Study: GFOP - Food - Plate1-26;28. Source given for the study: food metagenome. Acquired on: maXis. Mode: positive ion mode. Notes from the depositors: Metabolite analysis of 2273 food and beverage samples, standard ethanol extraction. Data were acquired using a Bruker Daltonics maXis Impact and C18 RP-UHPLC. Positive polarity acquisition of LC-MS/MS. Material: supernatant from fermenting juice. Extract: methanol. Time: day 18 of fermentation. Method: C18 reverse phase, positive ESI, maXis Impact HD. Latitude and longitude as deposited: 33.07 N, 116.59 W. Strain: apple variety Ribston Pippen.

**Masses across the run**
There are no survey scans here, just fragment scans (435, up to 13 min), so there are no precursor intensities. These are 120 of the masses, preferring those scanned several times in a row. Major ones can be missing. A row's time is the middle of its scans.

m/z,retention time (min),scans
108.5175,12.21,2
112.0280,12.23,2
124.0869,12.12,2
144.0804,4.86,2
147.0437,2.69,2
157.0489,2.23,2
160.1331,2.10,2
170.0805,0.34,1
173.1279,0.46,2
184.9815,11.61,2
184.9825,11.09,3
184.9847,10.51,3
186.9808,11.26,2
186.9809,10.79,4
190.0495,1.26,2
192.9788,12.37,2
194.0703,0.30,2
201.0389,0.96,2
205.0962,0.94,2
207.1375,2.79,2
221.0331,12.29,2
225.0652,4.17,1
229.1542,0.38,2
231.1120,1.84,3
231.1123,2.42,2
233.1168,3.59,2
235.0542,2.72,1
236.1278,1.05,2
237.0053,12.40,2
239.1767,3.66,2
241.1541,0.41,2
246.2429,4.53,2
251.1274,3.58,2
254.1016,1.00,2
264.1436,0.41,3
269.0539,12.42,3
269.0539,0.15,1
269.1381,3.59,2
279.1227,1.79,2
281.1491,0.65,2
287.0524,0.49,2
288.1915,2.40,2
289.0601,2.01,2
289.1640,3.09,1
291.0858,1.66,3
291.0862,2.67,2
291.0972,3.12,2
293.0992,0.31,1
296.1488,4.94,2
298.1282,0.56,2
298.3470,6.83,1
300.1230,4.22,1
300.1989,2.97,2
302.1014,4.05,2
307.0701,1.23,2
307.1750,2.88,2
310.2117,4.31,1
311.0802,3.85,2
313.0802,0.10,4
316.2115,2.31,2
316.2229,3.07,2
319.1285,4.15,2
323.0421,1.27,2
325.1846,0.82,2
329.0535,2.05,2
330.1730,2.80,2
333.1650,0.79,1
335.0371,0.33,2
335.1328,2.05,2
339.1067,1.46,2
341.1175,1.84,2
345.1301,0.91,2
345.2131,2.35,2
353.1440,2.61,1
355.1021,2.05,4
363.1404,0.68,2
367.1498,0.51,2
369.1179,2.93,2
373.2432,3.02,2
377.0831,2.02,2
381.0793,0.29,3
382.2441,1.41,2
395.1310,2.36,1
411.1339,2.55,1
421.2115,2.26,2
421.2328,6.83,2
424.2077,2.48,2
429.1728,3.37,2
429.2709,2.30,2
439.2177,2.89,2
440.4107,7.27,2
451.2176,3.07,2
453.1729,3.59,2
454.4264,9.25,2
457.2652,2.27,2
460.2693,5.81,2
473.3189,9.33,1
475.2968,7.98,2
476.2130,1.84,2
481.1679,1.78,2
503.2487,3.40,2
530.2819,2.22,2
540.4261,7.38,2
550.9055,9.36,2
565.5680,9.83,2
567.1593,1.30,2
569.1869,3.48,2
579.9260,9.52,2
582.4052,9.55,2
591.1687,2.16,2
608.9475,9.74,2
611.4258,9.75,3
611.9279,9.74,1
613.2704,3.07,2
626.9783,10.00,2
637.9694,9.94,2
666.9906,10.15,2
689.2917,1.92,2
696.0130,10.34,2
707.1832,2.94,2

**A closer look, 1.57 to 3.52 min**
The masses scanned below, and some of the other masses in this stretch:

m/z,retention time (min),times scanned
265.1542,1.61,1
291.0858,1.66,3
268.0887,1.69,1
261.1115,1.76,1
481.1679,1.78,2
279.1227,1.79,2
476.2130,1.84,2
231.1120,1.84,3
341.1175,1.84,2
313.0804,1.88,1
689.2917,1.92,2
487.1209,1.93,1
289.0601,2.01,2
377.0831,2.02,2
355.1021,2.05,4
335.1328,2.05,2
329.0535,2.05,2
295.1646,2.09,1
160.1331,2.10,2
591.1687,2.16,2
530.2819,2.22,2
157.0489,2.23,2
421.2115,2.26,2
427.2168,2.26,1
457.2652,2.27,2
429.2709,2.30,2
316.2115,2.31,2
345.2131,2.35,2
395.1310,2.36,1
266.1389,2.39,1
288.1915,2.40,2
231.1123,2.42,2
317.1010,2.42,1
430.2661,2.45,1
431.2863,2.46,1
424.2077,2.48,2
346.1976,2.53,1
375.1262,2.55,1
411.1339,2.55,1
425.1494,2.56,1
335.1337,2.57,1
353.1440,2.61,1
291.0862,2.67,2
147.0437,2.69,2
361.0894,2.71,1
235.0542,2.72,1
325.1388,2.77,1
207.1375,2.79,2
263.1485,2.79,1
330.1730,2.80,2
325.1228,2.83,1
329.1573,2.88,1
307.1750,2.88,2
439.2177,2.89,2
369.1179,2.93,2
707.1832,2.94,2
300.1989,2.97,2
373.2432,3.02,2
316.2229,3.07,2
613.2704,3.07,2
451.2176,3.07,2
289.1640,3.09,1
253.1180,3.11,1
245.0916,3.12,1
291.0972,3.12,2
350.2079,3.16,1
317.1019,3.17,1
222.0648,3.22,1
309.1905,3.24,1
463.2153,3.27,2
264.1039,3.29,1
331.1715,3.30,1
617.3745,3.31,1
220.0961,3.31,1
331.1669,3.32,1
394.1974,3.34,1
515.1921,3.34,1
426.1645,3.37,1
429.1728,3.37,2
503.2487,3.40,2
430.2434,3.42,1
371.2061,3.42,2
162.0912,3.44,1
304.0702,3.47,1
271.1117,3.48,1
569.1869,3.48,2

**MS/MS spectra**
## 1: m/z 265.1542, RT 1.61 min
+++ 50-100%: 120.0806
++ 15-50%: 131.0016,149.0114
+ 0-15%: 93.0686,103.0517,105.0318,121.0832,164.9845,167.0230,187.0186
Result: Small ions: 120.0806 C8H10N+. Candidate ion formulas, none certain: C14H21N2O3+, score 0.16.

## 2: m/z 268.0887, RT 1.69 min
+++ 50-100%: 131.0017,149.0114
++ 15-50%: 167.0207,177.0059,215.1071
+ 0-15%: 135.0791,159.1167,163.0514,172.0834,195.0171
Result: No confident match or formula.

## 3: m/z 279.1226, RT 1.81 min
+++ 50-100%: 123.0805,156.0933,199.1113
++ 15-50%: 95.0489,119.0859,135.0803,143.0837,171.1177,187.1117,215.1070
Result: Ion C15H19O5+, likely [M+H]+ of C15H18O5; structure open.
Peak assignments: 95.0489 C6H7O+ | 119.0859 C9H11+ | 123.0805 C8H11O+ | 135.0803 C9H11O+ | 156.0933 C12H12+• | 187.1117 C13H15O+ | 199.1113 C14H15O+ | 215.1070 C14H15O2+

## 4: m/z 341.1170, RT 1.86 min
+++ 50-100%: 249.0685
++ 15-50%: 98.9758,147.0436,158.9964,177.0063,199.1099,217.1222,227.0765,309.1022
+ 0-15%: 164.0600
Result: Reads as calcium adduct ion (CaC17H21N2O3+).

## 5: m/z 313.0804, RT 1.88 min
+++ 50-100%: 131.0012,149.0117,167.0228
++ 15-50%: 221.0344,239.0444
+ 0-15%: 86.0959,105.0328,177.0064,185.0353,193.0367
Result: Reads as metal adduct ion.

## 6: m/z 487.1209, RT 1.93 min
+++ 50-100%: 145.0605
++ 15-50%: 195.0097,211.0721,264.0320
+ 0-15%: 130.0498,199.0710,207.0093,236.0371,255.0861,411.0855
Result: Ion C19H24N3O10S+, likely [M+H]+ of C19H23N3O10S; structure open. What was isolated is the M+1 isotope of that ion.

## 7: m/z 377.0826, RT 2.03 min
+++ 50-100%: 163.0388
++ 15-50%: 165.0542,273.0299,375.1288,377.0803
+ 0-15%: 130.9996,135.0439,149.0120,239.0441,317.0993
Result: Tentatively Chlorogenic Acid, O=C(C=Cc1ccc(O)c(O)c1)OC1CC(O)(C(=O)O)CC(O)C1O (C16H18O9, [M+Na]+).
Possible structures for C16H18O9 [M+Na]+ (probability): Chlorogenic Acid, O=C(C=Cc1ccc(O)c(O)c1)OC1CC(O)(C(=O)O)CC(O)C1O (0.66) | Cryptochlorogenic acid, O=C(C=Cc1ccc(O)c(O)c1)OC1C(O)CC(O)(C(=O)O)CC1O (0.15) | 1-Caffeoylquinic acid, O=C(C=Cc1ccc(O)c(O)c1)OC1(C(=O)O)CC(O)C(O)C(O)C1 (0.03) | none of these (0.16)
Peak assignments: 135.0439 C8H7O2+ | 163.0388 C9H7O3+ | 165.0542 C9H9O3+ | 377.0803 C16H18NaO9+ (precursor)

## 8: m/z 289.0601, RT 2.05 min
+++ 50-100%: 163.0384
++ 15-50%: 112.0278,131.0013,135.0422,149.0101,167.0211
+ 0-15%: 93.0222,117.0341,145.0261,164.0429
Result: Reads as calcium adduct ion (CaC10H17O7+).

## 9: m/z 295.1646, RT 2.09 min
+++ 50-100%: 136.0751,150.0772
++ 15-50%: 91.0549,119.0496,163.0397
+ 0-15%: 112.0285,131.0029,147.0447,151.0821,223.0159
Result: Ion C15H23N2O4+, likely [M+H]+ of C15H22N2O4; structure open.
Possible structures for C15H22N2O4 [M+H]+ (probability): H-Tyr-Ile-OH, CCC(C)C(NC(=O)C(N)Cc1ccc(O)cc1)C(=O)O (0.23) | H-Tyr-Leu-OH, CC(C)CC(NC(=O)C(N)Cc1ccc(O)cc1)C(=O)O (0.12) | none of these (0.65)
Peak assignments: 91.0549 C7H7+ | 119.0496 C8H7O+ | 136.0751 C8H10NO+ | 147.0447 C9H7O2+

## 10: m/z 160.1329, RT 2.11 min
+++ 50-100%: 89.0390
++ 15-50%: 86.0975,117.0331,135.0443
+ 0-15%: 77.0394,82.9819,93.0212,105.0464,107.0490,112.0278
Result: Best ion formula, uncertain: C8H18NO2+. Some main peaks are unassigned, so the spectrum may be mixed.

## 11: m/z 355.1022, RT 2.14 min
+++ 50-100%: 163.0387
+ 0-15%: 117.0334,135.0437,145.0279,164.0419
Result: Appears at about the same time as scan 7, and together they fit one molecule, C16H18O9, as [M+Na]+ there and [M+H]+ here. Putatively Chlorogenic Acid (C16H18O9, [M+H]+): O=C(C=Cc1ccc(O)c(O)c1)OC1CC(O)(C(=O)O)CC(O)C1O Ambiguous: Cryptochlorogenic acid (O=C(C=Cc1ccc(O)c(O)c1)OC1C(O)CC(O)(C(=O)O)CC1O) fits too.
Peak assignments: 117.0334 C8H5O+ | 135.0437 C8H7O2+ | 145.0279 C9H5O2+ | 163.0387 C9H7O3+

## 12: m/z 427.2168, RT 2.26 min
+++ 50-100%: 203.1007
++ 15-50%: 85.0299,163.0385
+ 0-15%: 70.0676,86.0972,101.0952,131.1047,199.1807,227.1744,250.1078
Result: Small ions: 86.0972 C5H12N+.

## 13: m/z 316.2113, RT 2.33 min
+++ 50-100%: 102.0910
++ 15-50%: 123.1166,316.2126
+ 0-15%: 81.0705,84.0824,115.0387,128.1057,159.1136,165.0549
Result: Ion C16H30NO5+, likely [M+H]+ of C16H29NO5; structure open. Likely class: Fatty Acyls.
Possible structures for C16H29NO5 [M+H]+ (probability): COC(=O)CCC(=O)OCCN1C(C)(C)CC(O)CC1(C)C (0.11) | CC1(C)CC(OC(=O)CCCC(=O)O)CC(C)(C)N1CCO (in silico) (0.03) | COC(=O)CCC(=O)OC1CC(C)(C)N(CCO)C(C)(C)C1 (in silico) (0.03) | none of these (0.83)
Peak assignments: 81.0705 C6H9+ | 102.0910 C5H12NO+ | 115.0387 C5H7O3+ | 123.1166 C9H15+ | 165.0549 C9H9O3+ | 316.2126 C16H30NO5+ (precursor)

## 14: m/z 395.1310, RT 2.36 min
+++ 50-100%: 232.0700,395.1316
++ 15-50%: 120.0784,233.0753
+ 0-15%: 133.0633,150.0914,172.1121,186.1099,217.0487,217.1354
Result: Tentatively Syringin, COc1cc(C=CCO)cc(OC)c1OC1OC(CO)C(O)C(O)C1O or a related isomer (C17H24O9, [M+Na]+).
Possible structures for C17H24O9 [M+Na]+ (probability): Syringin, COc1cc(C=CCO)cc(OC)c1OC1OC(CO)C(O)C(O)C1O (0.10) | COc1ccc(C=CCO)c(OC)c1OC1OC(CO)C(O)C(O)C1O (0.10) | COc1cc(C=CCO)cc(CO)c1OC1OC(CO)C(O)C(O)C1O (0.09) | COc1cc(C=CCO)c(OC)c(OC2OC(CO)C(O)C(O)C2O)c1 (0.03) | none of these (0.68)
Peak assignments: 217.0487 C12H9O4+ | 232.0700 C11H13NaO4+• | 395.1316 C17H24NaO9+ (precursor)

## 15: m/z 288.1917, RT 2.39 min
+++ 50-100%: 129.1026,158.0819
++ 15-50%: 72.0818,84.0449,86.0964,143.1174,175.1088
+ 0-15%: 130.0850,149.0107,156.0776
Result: Ion C13H26N3O4+, likely [M+H]+ of C13H25N3O4; structure open. This scan alone may not settle the call.
Possible structures for C13H25N3O4 [M+H]+ (probability): Gly-Val-Leu, CC(C)CC(NC(=O)C(NC(=O)CN)C(C)C)C(=O)O (0.28) | Gly-Val-Ile, CCC(C)C(NC(=O)C(NC(=O)CN)C(C)C)C(=O)O (0.07) | none of these (0.65)
Peak assignments: 84.0449 C4H6NO+ | 86.0964 C5H12N+ | 129.1026 C6H13N2O+ | 143.1174 C7H15N2O+

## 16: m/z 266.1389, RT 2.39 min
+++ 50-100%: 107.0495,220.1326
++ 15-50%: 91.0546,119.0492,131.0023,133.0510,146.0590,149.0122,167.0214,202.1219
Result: Neutral losses: CH2O2 to 220.1326, CH2O2 + H2O to 202.1219. Small ions: 107.0495 C7H7O+, 91.0546 C7H7+.

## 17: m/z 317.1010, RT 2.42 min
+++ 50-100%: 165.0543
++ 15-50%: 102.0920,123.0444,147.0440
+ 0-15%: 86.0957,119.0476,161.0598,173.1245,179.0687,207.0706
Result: Best ion formula, uncertain: C17H17O6+. This scan alone may not settle the call.
Peak assignments: 123.0444 C7H7O2+ | 147.0440 C9H7O2+ | 161.0598 C10H9O2+ | 165.0543 C9H9O3+

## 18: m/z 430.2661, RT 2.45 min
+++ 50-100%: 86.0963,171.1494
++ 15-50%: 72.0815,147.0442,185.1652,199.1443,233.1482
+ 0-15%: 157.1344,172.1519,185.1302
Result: Ion C19H36N5O6+, likely [M+H]+ of C19H35N5O6; structure open. This scan alone may not settle the call.
Peak assignments: 72.0815 C4H10N+ | 86.0963 C5H12N+ | 147.0442 C9H7O2+ | 171.1494 C9H19N2O+ | 185.1652 C10H21N2O+ | 199.1443 C10H19N2O2+ | 233.1482 C10H21N2O4+

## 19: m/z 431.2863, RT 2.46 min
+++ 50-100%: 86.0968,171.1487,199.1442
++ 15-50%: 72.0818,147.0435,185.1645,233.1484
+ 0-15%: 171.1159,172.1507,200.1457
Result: Ion C20H39N4O6+, likely [M+H]+ of C20H38N4O6; structure open.
Possible structures for C20H38N4O6 [M+H]+ (probability): CC(C)CC(NC(=O)C(NC(=O)C(N)C(C)C)C(C)C)C(=O)NC(C(=O)O)C(C)O (in silico) (0.08) | CCC(C)C(NC(=O)C(NC(=O)C(N)C(C)C)C(C)C)C(=O)NC(C(=O)O)C(C)O (in silico) (0.05) | none of these (0.87)
Peak assignments: 86.0968 C5H12N+ | 147.0435 C9H7O2+ | 171.1159 C13H15+ | 171.1487 C9H19N2O+ | 185.1645 C10H21N2O+ | 199.1442 C10H19N2O2+ | 233.1484 C10H21N2O4+

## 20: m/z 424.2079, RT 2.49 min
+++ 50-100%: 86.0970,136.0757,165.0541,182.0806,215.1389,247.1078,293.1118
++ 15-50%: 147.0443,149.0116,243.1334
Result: Tentatively Ile-Glu-Tyr, CCC(C)C(N)C(=O)NC(CCC(=O)O)C(=O)NC(Cc1ccc(O)cc1)C(=O)O or a related isomer (C20H29N3O7, [M+H]+).
Possible structures for C20H29N3O7 [M+H]+ (probability): Ile-Glu-Tyr, CCC(C)C(N)C(=O)NC(CCC(=O)O)C(=O)NC(Cc1ccc(O)cc1)C(=O)O (0.19) | Leu-Glu-Tyr, CC(C)CC(N)C(=O)NC(CCC(=O)O)C(=O)NC(Cc1ccc(O)cc1)C(=O)O (0.06) | none of these (0.75)
Peak assignments: 86.0970 C5H12N+ | 136.0757 C8H10NO+ | 147.0443 C9H7O2+ | 165.0541 C9H9O3+ | 182.0806 C9H12NO3+ | 215.1389 C10H19N2O3+ | 243.1334 C11H19N2O4+ | 247.1078 C13H15N2O3+ | 293.1118 C14H17N2O5+

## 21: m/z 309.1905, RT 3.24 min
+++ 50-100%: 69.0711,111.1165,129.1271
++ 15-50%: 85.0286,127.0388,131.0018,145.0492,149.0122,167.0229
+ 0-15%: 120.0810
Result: Neutral losses: C6H12O6 to 129.1271. Small ions: 120.0810 C8H10N+, 111.1165 C8H15+, 85.0286 C4H5O2+.

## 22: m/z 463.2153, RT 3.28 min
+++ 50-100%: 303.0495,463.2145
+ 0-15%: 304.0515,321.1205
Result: Best ion formula, uncertain: C19H36NaO11+. This scan alone may not settle the call. Some main peaks are unassigned, so the spectrum may be mixed.

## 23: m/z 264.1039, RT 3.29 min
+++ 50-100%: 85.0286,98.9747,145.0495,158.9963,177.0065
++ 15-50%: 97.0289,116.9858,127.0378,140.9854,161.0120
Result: Small ions: 97.0289 C5H5O2+, 85.0286 C4H5O2+.

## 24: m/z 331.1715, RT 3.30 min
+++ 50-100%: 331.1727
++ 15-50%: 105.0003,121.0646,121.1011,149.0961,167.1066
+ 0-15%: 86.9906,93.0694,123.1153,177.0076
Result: Ion C14H28NaO7+, likely [M+Na]+ of C14H28O7; structure open. Another ion of the same compound would help confirm this.
Peak assignments: 93.0694 C7H9+ | 121.0646 C8H9O+ | 121.1011 C9H13+ | 149.0961 C10H13O+ | 167.1066 C10H15O2+ | 331.1727 C14H28NaO7+ (precursor)

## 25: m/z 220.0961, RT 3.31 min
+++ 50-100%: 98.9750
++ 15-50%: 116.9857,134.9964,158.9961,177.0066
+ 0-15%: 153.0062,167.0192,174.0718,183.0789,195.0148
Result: Reads as calcium adduct ion (CaC6H18N3O3+).

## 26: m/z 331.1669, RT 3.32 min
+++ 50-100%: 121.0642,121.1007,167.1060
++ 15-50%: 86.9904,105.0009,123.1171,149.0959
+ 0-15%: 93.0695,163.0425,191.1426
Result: Small ions: 123.1171 C9H15+, 121.1007 C9H13+, 93.0695 C7H9+.

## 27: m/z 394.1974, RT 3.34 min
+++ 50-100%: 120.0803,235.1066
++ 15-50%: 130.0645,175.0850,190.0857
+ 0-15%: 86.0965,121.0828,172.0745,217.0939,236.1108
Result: Ion C19H28N3O6+, likely [M+H]+ of C19H27N3O6; structure open. Likely class: Polypeptides.
Peak assignments: 86.0965 C5H12N+ | 120.0803 C8H10N+ | 130.0645 C9H8N+ | 172.0745 C11H10NO+ | 190.0857 C11H12NO2+ | 235.1066 C12H15N2O3+

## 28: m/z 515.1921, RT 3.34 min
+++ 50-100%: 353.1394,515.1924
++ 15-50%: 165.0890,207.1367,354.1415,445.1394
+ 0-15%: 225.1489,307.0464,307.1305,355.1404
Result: Best ion formula, uncertain: C22H36NaO10S+.
Peak assignments: 165.0890 C8H14NaO2+ | 207.1367 C13H19O2+ | 225.1489 C13H21O3+ | 353.1394 C16H26NaO5S+ | 355.1404 C14H27O8S+ | 515.1924 C22H36NaO10S+ (precursor)

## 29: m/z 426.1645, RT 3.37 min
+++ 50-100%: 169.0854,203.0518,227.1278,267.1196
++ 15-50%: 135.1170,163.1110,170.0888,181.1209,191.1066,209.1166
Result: Small ions: 135.1170 C10H15+.

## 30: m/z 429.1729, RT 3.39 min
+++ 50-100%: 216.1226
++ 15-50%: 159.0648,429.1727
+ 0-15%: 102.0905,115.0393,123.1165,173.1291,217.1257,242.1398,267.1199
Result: Ion formula C18H30NaO10+; adduct and structure open. This scan alone may not settle the call. Some main peaks are unassigned, so the spectrum may be mixed.

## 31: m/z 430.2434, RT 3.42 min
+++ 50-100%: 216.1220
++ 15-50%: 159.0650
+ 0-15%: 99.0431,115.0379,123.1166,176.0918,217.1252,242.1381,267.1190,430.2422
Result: [M+H]+ of C21H35NO8, probably COC(=O)CCC(=O)OCCN1C(C)(C)CC(OC(=O)CCC(=O)OC)CC1(C)C.
Possible structures for C21H35NO8 [M+H]+ (probability): COC(=O)CCC(=O)OCCN1C(C)(C)CC(OC(=O)CCC(=O)OC)CC1(C)C (0.76) | none of these (0.24)
Peak assignments: 99.0431 C5H7O2+ | 115.0379 C5H7O3+ (piece *C(=O)CCC(=O)OC) | 123.1166 C9H15+ | 159.0650 C7H11O4+ (piece *CCOC(=O)CCC(=O)OC) | 176.0918 C7H14NO4+ | 216.1220 C10H18NO4+ | 242.1381 C12H20NO4+ | 430.2422 C21H36NO8+ (precursor)

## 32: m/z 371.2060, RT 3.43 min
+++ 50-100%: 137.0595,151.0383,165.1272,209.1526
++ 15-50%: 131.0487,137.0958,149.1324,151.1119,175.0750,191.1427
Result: Ion C19H31O7+, likely [M+H]+ of C19H30O7; structure open.
Peak assignments: 131.0487 C9H7O+ | 137.0595 C8H9O2+ | 137.0958 C9H13O+ | 149.1324 C11H17+ | 151.0383 C8H7O3+ | 151.1119 C10H15O+ | 165.1272 C11H17O+ | 175.0750 C11H11O2+ | 191.1427 C13H19O+ | 209.1526 C13H21O2+

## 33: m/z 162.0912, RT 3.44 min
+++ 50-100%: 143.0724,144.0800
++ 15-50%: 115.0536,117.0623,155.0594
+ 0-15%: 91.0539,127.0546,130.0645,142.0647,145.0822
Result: [M+H]+ of C10H11NO, probably Indole-3-ethanol, OCCc1c[nH]c2ccccc12.
Possible structures for C10H11NO [M+H]+ (probability): Indole-3-ethanol, OCCc1c[nH]c2ccccc12 (0.75) | none of these (0.25)
Peak assignments: 91.0539 C7H7+ | 115.0536 C9H7+ | 127.0546 C10H7+ | 130.0645 C9H8N+ indolylmethyl (quinolinium) | 143.0724 C10H9N+• | 144.0800 C10H10N+

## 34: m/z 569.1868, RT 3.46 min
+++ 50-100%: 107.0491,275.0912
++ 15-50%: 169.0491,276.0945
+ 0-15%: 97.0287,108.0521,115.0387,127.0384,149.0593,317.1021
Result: Ion C26H33O14+, likely [M+H]+ of C26H32O14; structure open.
Peak assignments: 97.0287 C5H5O2+ | 107.0491 C7H7O+ | 115.0387 C5H7O3+ | 127.0384 C6H7O3+ | 149.0593 C9H9O2+ | 169.0491 C8H9O4+ | 275.0912 C15H15O5+ | 317.1021 C17H17O6+

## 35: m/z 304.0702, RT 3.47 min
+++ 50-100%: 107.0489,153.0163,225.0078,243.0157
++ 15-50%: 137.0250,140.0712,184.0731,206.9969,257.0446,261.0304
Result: Small ions: 140.0712 C7H10NO2+.

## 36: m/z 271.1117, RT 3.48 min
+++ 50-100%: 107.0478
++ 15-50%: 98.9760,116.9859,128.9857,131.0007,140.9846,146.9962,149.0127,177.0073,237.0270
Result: No annotation.

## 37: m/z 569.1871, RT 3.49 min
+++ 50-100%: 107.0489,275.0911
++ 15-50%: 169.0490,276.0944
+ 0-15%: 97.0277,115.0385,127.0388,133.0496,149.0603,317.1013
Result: Ion C26H33O14+, likely [M+H]+ of C26H32O14; structure open. Likely class: Flavonoids.
Peak assignments: 97.0277 C5H5O2+ | 107.0489 C7H7O+ | 115.0385 C5H7O3+ | 127.0388 C6H7O3+ | 133.0496 C5H9O4+ | 149.0603 C9H9O2+ | 169.0490 C8H9O4+ | 275.0911 C15H15O5+ | 317.1013 C17H17O6+

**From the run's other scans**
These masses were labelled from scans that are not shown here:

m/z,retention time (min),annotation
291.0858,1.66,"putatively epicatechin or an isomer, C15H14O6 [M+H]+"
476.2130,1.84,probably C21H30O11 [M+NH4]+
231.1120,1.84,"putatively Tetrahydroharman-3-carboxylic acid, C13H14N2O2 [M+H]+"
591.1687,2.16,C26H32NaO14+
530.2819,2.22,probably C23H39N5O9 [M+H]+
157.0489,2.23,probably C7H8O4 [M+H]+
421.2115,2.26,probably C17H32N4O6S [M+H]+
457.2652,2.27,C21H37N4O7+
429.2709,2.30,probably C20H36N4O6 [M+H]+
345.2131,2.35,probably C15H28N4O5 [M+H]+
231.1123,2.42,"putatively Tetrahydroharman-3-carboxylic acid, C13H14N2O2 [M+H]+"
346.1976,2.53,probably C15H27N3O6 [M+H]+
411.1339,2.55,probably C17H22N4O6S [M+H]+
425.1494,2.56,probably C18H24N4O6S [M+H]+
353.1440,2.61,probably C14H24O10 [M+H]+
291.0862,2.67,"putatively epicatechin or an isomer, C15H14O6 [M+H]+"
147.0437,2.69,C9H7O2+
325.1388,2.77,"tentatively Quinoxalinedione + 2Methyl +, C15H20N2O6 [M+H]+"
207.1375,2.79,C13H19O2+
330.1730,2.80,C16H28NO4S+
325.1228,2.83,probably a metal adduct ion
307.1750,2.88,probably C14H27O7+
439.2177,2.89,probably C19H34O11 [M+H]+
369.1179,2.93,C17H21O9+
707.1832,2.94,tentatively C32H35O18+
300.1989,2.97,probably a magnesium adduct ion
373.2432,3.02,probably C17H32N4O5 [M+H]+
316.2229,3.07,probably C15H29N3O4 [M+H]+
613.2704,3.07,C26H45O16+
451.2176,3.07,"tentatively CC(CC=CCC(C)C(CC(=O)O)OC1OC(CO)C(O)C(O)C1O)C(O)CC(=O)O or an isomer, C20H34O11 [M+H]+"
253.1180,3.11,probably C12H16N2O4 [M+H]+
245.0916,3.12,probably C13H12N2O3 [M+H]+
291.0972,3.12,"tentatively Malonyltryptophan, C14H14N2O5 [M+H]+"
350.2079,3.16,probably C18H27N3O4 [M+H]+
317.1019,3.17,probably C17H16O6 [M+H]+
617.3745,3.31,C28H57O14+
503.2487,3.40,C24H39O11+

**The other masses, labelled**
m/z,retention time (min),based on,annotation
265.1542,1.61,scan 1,no label
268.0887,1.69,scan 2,no label
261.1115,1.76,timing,probably [M+H-H2O]+ of the molecule that gives 279.1227 (C15H18O5)
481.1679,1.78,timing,probably [M+Na]+ of the molecule that gives 476.2130 (C21H30O11)
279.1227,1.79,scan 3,probably C15H18O5 [M+H]+
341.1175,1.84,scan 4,probably a calcium adduct ion
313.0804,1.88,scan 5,probably a metal adduct ion
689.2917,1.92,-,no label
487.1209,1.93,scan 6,perhaps an isotope peak of C19H24N3O10S+
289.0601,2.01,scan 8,probably a calcium adduct ion
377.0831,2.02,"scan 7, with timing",probably [M+Na]+ of the molecule that gives 355.1021 (putatively Chlorogenic Acid or an isomer)
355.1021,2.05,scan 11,"putatively Chlorogenic Acid or an isomer, C16H18O9 [M+H]+"
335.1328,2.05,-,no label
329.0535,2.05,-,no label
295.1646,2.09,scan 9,probably C15H22N2O4 [M+H]+
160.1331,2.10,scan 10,tentatively C8H18NO2+ (the spectrum may be mixed)
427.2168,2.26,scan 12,no label
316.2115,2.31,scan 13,probably C16H29NO5 [M+H]+
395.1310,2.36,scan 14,"tentatively Syringin or an isomer, C17H24O9 [M+Na]+"
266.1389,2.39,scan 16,no label
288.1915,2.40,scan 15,probably C13H25N3O4 [M+H]+
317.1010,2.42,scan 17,tentatively C17H17O6+
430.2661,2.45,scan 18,probably C19H35N5O6 [M+H]+
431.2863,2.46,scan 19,probably C20H38N4O6 [M+H]+
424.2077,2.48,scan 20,"tentatively Ile-Glu-Tyr or an isomer, C20H29N3O7 [M+H]+"
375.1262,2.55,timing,probably [M+Na]+ of the molecule that gives 353.1440 (C14H24O10)
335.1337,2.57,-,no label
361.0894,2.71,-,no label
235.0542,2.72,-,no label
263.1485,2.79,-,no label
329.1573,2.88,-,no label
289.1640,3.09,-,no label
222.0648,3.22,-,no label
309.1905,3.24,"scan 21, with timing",probably [M+H]+ of the molecule that gives 331.1715 (C14H28O7)
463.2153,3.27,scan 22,tentatively C19H36NaO11+ (the spectrum may be mixed)
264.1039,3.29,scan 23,no label
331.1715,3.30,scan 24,probably C14H28O7 [M+Na]+
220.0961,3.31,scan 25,probably a calcium adduct ion
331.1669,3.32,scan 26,no label
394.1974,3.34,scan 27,probably C19H27N3O6 [M+H]+
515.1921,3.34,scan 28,tentatively C22H36NaO10S+
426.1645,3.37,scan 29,no label
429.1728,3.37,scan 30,probably C18H30NaO10+ (the spectrum may be mixed)
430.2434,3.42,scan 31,"likely COC(=O)CCC(=O)OCCN1C(C)(C)CC(OC(=O)CCC(=O)OC)CC1(C)C, C21H35NO8 [M+H]+, usually a lab contaminant"
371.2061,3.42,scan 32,probably C19H30O7 [M+H]+
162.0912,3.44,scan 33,"likely Indole-3-ethanol, C10H11NO [M+H]+"
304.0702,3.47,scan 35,no label
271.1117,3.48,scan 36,no label
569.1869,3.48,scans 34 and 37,probably C26H32O14 [M+H]+

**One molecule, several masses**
- At 1.79 min, 2 masses probably come from one molecule, C15H18O5: 279.1227 [M+H]+ and 261.1115 [M+H-H2O]+.
- At 1.84 min, 2 masses probably come from one molecule, C21H30O11: 476.2130 [M+NH4]+ and 481.1679 [M+Na]+.
- At 2.05 min, 2 masses probably come from one molecule, putatively Chlorogenic Acid or an isomer (C16H18O9): 355.1021 [M+H]+ and 377.0831 [M+Na]+.
- At 2.61 min, 2 masses probably come from one molecule, C14H24O10: 353.1440 [M+H]+ and 375.1262 [M+Na]+.
- At 3.30 min, 2 masses probably come from one molecule, C14H28O7: 331.1715 [M+Na]+ and 309.1905 [M+H]+.